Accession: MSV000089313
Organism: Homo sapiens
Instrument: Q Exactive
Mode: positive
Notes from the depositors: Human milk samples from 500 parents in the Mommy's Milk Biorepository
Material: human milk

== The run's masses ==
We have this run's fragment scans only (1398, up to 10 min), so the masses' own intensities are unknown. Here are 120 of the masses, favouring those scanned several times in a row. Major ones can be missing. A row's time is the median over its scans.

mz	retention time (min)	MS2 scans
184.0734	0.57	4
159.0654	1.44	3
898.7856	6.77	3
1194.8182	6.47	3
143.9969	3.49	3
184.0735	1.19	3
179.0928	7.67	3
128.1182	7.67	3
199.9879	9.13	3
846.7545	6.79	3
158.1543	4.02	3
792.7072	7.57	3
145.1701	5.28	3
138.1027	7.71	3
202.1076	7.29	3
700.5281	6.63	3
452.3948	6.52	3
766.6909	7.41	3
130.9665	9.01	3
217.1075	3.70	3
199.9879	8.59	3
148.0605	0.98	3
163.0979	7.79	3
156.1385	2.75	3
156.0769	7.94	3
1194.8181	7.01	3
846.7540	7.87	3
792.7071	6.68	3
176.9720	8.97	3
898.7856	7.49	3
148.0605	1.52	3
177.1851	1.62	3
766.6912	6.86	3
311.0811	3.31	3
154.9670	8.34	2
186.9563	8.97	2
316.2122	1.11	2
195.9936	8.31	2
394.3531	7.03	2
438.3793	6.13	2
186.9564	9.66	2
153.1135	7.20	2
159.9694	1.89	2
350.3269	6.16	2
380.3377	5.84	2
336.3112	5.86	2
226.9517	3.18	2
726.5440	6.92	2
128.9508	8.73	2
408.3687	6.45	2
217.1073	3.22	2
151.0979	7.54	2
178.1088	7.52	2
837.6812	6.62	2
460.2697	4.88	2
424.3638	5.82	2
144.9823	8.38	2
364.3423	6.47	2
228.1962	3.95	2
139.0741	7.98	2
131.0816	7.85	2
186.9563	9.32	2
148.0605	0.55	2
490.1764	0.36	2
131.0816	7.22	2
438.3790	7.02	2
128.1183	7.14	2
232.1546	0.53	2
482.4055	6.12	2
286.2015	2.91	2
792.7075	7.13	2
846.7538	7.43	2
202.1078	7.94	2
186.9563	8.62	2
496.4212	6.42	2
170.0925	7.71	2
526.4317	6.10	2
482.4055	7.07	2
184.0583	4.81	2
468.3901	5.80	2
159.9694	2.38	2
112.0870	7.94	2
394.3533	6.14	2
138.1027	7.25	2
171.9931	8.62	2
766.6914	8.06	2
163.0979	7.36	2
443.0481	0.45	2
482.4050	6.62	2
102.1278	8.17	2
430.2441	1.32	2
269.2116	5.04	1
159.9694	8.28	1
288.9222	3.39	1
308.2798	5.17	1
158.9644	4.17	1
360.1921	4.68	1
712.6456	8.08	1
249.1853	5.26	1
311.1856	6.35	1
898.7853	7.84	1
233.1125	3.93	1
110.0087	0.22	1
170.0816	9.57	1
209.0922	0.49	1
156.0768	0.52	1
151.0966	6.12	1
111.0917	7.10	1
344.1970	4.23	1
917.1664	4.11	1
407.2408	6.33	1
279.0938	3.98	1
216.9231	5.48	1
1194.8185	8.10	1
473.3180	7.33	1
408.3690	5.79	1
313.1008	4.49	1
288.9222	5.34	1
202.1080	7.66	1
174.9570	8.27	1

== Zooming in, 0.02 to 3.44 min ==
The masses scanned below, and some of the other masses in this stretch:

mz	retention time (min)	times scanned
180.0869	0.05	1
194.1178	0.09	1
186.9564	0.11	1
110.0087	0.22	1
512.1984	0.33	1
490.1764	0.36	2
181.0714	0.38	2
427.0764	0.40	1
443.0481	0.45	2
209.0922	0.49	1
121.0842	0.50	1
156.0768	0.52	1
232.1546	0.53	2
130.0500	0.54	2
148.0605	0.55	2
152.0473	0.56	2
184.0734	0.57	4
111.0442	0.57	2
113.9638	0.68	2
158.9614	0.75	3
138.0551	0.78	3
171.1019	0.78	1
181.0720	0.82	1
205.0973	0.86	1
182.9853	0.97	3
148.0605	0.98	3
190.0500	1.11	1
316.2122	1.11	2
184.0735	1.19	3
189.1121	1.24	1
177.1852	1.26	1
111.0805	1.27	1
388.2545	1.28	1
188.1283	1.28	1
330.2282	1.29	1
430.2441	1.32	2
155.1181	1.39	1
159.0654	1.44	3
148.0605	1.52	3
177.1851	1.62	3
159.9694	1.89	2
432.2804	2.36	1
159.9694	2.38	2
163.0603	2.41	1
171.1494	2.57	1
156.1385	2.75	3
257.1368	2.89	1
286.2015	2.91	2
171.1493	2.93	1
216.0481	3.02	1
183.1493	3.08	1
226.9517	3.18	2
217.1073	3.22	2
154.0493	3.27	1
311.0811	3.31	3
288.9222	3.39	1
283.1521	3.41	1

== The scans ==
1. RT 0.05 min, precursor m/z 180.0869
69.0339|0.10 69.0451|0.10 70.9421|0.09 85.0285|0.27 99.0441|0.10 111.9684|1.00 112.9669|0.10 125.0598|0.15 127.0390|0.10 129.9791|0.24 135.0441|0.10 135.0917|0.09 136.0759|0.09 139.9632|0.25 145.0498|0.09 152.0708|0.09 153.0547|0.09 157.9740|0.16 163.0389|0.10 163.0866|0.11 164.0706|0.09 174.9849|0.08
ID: Best ion formula, uncertain: C6H14NO5+. Some main peaks are unassigned, so the spectrum may be mixed.

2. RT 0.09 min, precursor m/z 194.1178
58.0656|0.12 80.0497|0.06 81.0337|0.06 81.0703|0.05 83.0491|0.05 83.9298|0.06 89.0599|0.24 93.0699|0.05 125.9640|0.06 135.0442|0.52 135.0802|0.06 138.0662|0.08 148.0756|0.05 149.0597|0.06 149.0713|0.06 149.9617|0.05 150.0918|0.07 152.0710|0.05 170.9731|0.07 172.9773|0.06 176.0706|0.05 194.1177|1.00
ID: Likely formula C11H15NO2 ([M+H]+, ion C11H16NO2+). Confidence 0.85.
Assigned peaks:
m/z 58.0656 C3H8N+ (loss of C8H8O2)
m/z 80.0497 C5H6N+ (loss of C6H10O2)
m/z 81.0337 C5H5O+ (loss of C6H11NO)
m/z 81.0703 C6H9+ (loss of C5H7NO2)
m/z 83.0491 C5H7O+ (loss of C6H9NO)
m/z 93.0699 C7H9+ (loss of C4H7NO2)
m/z 135.0442 C8H7O2+ (loss of C3H9N)
m/z 135.0802 C9H11O+ (loss of C2H5NO)
m/z 148.0756 C9H10NO+ (loss of C2H6O)
m/z 149.0597 C9H9O2+ (loss of C2H7N)
m/z 150.0918 C9H12NO+ (loss of C2H4O)
m/z 152.0710 C8H10NO2+ (loss of C3H6)
m/z 194.1177 C11H16NO2+ (precursor)

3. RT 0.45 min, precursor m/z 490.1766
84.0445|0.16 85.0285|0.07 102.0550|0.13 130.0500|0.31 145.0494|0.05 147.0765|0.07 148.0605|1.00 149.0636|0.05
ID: Reads as magnesium adduct ion (MgC17H30N4O11+). Confidence 0.56.

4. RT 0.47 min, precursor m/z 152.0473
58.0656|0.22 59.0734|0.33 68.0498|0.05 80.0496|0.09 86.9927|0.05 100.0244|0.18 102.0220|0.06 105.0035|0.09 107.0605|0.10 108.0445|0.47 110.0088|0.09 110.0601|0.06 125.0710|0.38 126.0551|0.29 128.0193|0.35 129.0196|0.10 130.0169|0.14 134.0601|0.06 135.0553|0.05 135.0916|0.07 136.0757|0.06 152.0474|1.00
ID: By mass alone: 108.0445 C6H6NO+, 80.0496 C5H6N+, 68.0498 C4H6N+, 58.0656 C3H8N+.

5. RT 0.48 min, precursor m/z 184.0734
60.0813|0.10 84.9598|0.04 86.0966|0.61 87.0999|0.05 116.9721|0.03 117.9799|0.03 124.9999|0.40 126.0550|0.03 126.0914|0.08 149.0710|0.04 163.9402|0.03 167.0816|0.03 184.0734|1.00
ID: Composition C5H15NO4P+; not identified further. A better scan would help confirm this. Confidence 0.97.
Assigned peaks:
m/z 60.0813 C3H10N+ (loss of C2H5O4P)
m/z 86.0966 C5H12N+ (loss of H3PO4)
m/z 124.9999 C2H6O4P+ (loss of C3H9N)
m/z 184.0734 C5H15NO4P+ (precursor)

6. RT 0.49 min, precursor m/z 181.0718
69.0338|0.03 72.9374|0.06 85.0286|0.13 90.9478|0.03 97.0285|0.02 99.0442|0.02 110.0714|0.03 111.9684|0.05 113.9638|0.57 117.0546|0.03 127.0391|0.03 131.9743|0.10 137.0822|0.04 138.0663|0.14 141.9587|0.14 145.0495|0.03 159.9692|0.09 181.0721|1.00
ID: Best ion formula, uncertain: C7H9N4O2+.

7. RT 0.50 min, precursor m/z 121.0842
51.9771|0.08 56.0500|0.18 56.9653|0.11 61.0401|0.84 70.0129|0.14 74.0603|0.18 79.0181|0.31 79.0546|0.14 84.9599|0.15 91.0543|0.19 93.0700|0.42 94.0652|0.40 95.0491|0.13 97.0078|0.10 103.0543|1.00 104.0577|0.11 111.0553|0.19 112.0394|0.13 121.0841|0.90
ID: Composition C8H10N+; not identified further. The selected precursor is its M+1 isotope peak.

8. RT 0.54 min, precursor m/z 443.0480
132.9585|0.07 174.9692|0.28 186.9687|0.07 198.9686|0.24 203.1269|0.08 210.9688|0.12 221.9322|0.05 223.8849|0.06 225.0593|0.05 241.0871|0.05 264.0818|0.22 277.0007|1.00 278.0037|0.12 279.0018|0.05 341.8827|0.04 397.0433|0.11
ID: Neutral losses: CH2O2 to 397.0433.

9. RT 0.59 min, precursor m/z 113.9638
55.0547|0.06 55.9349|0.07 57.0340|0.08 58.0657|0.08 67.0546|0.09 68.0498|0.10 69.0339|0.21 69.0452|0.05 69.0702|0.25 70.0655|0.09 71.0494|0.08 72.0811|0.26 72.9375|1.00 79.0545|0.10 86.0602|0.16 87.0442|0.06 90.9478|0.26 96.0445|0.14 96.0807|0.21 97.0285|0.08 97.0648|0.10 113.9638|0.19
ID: Reads as iron adduct ion (FeC2H4NO+). A better scan would help confirm this. Confidence 0.95.

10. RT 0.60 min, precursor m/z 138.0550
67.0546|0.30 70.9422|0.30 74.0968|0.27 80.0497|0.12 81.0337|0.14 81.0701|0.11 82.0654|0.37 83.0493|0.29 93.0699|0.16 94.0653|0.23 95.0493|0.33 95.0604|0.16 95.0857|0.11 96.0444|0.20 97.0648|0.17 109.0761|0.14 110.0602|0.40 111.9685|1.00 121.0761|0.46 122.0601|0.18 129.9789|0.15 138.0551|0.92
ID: Composition C7H8NO2+; not identified further.

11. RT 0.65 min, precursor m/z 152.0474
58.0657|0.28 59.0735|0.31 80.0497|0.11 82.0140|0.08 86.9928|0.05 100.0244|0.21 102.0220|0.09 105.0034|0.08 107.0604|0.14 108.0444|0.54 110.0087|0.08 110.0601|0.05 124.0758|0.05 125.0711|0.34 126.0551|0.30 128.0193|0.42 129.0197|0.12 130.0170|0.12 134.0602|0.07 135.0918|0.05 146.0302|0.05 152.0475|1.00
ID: Best ion formula, uncertain: C6H11KNO+. This ion alone may not settle the call. Some main peaks are unassigned, so the spectrum may be mixed.

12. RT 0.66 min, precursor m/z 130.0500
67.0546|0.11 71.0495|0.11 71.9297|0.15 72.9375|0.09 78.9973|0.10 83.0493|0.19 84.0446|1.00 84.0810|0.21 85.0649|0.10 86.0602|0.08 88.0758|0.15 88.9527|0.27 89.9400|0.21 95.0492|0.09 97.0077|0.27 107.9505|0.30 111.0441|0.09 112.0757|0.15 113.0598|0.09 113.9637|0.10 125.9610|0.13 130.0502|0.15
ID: Composition C5H8NO3+; not identified further.

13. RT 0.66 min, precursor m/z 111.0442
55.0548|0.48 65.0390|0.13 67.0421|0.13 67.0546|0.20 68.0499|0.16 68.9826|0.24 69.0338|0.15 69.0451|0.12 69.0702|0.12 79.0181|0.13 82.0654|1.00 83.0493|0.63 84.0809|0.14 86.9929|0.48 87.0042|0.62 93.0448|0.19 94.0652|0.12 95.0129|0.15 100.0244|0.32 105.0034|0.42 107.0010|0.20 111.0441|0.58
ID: Neutral losses: CO to 83.0493, CH4O to 79.0181, C2H2O to 69.0338, CO2 to 67.0546. By mass alone: 95.0129 C5H3O2+, 83.0493 C5H7O+, 79.0181 C5H3O+, 69.0451 C3H5N2+, 69.0338 C4H5O+, 67.0546 C5H7+, 65.0390 C5H5+.

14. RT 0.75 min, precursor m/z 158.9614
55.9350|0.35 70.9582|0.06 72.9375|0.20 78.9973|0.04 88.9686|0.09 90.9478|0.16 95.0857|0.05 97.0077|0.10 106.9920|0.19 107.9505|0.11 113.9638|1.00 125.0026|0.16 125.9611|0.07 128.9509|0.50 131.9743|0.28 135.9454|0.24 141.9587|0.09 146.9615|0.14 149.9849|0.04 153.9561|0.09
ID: Reads as salt cluster ion. Confidence 0.80.

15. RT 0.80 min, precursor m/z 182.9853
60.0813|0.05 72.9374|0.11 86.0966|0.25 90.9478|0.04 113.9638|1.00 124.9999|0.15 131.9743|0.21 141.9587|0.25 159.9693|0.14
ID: Reads as inorganic or metal-containing ion. Confidence 0.80.

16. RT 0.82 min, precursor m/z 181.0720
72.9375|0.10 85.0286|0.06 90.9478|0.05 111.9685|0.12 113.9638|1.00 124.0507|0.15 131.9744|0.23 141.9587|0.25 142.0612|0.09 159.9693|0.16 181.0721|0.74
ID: Composition C7H9N4O2+; not identified further. Some main peaks are unassigned, so the spectrum may be mixed.

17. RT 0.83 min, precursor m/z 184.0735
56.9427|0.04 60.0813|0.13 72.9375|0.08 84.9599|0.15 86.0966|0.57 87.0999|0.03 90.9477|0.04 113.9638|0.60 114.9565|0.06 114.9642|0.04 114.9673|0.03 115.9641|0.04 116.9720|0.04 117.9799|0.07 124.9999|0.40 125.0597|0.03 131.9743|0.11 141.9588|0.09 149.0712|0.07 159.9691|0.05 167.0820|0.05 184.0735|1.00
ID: Composition C5H15NO4P+; not identified further.

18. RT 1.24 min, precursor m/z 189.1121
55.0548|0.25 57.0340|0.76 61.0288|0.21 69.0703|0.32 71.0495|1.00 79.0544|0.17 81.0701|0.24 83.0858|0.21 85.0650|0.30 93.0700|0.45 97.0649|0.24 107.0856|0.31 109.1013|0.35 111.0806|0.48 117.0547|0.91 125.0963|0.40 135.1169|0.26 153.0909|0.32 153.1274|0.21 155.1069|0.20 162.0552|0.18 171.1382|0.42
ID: Likely formula C9H16O4 ([M+H]+, ion C9H17O4+). Confidence 0.74.
Assigned peaks:
m/z 55.0548 C4H7+ (loss of C5H10O4)
m/z 57.0340 C3H5O+ (loss of C6H12O3)
m/z 61.0288 C2H5O2+ (loss of C7H12O2)
m/z 69.0703 C5H9+ (loss of C4H8O4)
m/z 71.0495 C4H7O+ (loss of C5H10O3)
m/z 79.0544 C6H7+
m/z 81.0701 C6H9+ (loss of C3H8O4)
m/z 83.0858 C6H11+ (loss of C3H6O4)
m/z 85.0650 C5H9O+ (loss of C4H8O3)
m/z 93.0700 C7H9+
m/z 97.0649 C6H9O+ (loss of C3H8O3)
m/z 107.0856 C8H11+
m/z 109.1013 C8H13+ (loss of CH4O4)
m/z 111.0806 C7H11O+ (loss of C2H6O3)
m/z 117.0547 C5H9O3+ (loss of C4H8O)
m/z 125.0963 C8H13O+ (loss of CH2O2 + H2O)
m/z 153.0909 C9H13O2+ (loss of 2 H2O)

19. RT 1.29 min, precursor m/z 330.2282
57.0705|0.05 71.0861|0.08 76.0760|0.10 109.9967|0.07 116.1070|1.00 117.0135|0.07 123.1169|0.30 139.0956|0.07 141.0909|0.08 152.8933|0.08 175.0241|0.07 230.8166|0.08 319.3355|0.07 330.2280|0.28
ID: Best ion formula, uncertain: C17H32NO5+. Confidence 0.85.
Assigned peaks:
m/z 57.0705 C4H9+
m/z 71.0861 C5H11+
m/z 76.0760 C3H10NO+
m/z 116.1070 C6H14NO+
m/z 123.1169 C9H15+
m/z 141.0909 C8H13O2+ (loss of C9H19NO3)
m/z 330.2280 C17H32NO5+ (precursor)

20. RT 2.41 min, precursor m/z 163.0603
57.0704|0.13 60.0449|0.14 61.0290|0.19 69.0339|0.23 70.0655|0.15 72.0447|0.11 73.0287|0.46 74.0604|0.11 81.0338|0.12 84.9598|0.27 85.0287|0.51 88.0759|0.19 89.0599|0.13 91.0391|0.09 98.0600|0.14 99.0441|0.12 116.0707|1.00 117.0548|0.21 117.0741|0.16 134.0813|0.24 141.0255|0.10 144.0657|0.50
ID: Neutral losses: CH2O2 to 117.0548, CH2O2 + H2O to 99.0441, C2H2O3 to 89.0599. By mass alone: 117.0548 C5H9O3+, 99.0441 C5H7O2+, 98.0600 C5H8NO+, 91.0391 C3H7O3+, 89.0599 C4H9O2+, 85.0287 C4H5O2+, 73.0287 C3H5O2+, 72.0447 C3H6NO+, 70.0655 C4H8N+, 69.0339 C4H5O+, 60.0449 C2H6NO+, 57.0704 C4H9+.

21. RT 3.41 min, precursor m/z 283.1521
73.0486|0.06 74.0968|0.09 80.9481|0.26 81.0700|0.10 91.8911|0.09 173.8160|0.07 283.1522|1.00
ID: Best ion formula, uncertain: C13H24NaO5+. This ion alone may not settle the call.

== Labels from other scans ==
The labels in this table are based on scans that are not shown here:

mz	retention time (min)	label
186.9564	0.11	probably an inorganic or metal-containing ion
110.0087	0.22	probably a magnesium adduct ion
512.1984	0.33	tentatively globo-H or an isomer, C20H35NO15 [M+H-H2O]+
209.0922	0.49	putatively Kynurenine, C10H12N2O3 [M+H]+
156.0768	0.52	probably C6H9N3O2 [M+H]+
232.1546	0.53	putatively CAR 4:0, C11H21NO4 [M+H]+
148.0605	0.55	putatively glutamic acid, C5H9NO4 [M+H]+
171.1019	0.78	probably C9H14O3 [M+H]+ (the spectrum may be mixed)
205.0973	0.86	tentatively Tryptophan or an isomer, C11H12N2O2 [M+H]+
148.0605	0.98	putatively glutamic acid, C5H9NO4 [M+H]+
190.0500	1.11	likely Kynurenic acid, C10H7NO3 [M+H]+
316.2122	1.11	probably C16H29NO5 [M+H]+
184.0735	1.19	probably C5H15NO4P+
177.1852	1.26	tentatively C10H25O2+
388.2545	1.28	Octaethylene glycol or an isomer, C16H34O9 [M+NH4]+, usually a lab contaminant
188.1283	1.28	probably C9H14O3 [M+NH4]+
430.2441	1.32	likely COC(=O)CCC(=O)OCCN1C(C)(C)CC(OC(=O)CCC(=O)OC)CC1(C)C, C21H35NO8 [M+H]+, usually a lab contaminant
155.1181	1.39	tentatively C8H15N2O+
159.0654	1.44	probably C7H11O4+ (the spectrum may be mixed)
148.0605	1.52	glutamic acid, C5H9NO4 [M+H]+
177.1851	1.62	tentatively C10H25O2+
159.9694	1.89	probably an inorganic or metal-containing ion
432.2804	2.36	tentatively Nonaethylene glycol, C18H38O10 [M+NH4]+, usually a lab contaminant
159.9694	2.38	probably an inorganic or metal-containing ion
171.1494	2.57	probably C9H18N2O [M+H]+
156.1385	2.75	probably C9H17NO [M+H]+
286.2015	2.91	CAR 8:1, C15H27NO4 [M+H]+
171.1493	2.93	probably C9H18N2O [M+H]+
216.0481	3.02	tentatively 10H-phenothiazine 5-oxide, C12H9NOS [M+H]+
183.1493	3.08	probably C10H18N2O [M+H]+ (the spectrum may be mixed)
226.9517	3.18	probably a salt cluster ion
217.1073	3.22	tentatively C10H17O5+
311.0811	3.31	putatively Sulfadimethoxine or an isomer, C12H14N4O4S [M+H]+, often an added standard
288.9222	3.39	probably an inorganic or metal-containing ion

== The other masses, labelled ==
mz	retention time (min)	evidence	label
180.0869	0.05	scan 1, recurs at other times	tentatively C6H14NO5+ (the spectrum may be mixed) (perhaps background, or a peak's tail)
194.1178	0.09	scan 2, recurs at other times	probably C11H15NO2 [M+H]+ (perhaps background, or a peak's tail)
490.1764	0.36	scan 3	probably a magnesium adduct ion
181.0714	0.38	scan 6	tentatively C7H9N4O2+
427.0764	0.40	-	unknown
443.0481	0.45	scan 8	unknown
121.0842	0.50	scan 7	perhaps an isotope peak of C8H10N+
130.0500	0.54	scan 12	probably C5H8NO3+
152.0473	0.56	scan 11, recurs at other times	tentatively C6H11KNO+ (the spectrum may be mixed) (perhaps background, or a peak's tail)
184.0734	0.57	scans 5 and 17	probably C5H15NO4P+
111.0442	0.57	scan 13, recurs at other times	unknown (perhaps background, or a peak's tail)
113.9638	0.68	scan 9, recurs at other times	probably an iron adduct ion (perhaps background, or a peak's tail)
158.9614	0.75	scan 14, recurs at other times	probably a salt cluster ion (perhaps background, or a peak's tail)
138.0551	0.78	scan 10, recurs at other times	probably C7H8NO2+ (perhaps background, or a peak's tail)
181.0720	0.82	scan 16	probably C7H9N4O2+ (the spectrum may be mixed)
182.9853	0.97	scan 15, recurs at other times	probably an inorganic or metal-containing ion (perhaps background, or a peak's tail)
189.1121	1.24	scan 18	probably C9H16O4 [M+H]+
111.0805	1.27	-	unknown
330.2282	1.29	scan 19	tentatively C17H32NO5+
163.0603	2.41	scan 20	unknown
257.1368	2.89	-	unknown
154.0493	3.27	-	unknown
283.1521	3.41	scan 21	tentatively C13H24NaO5+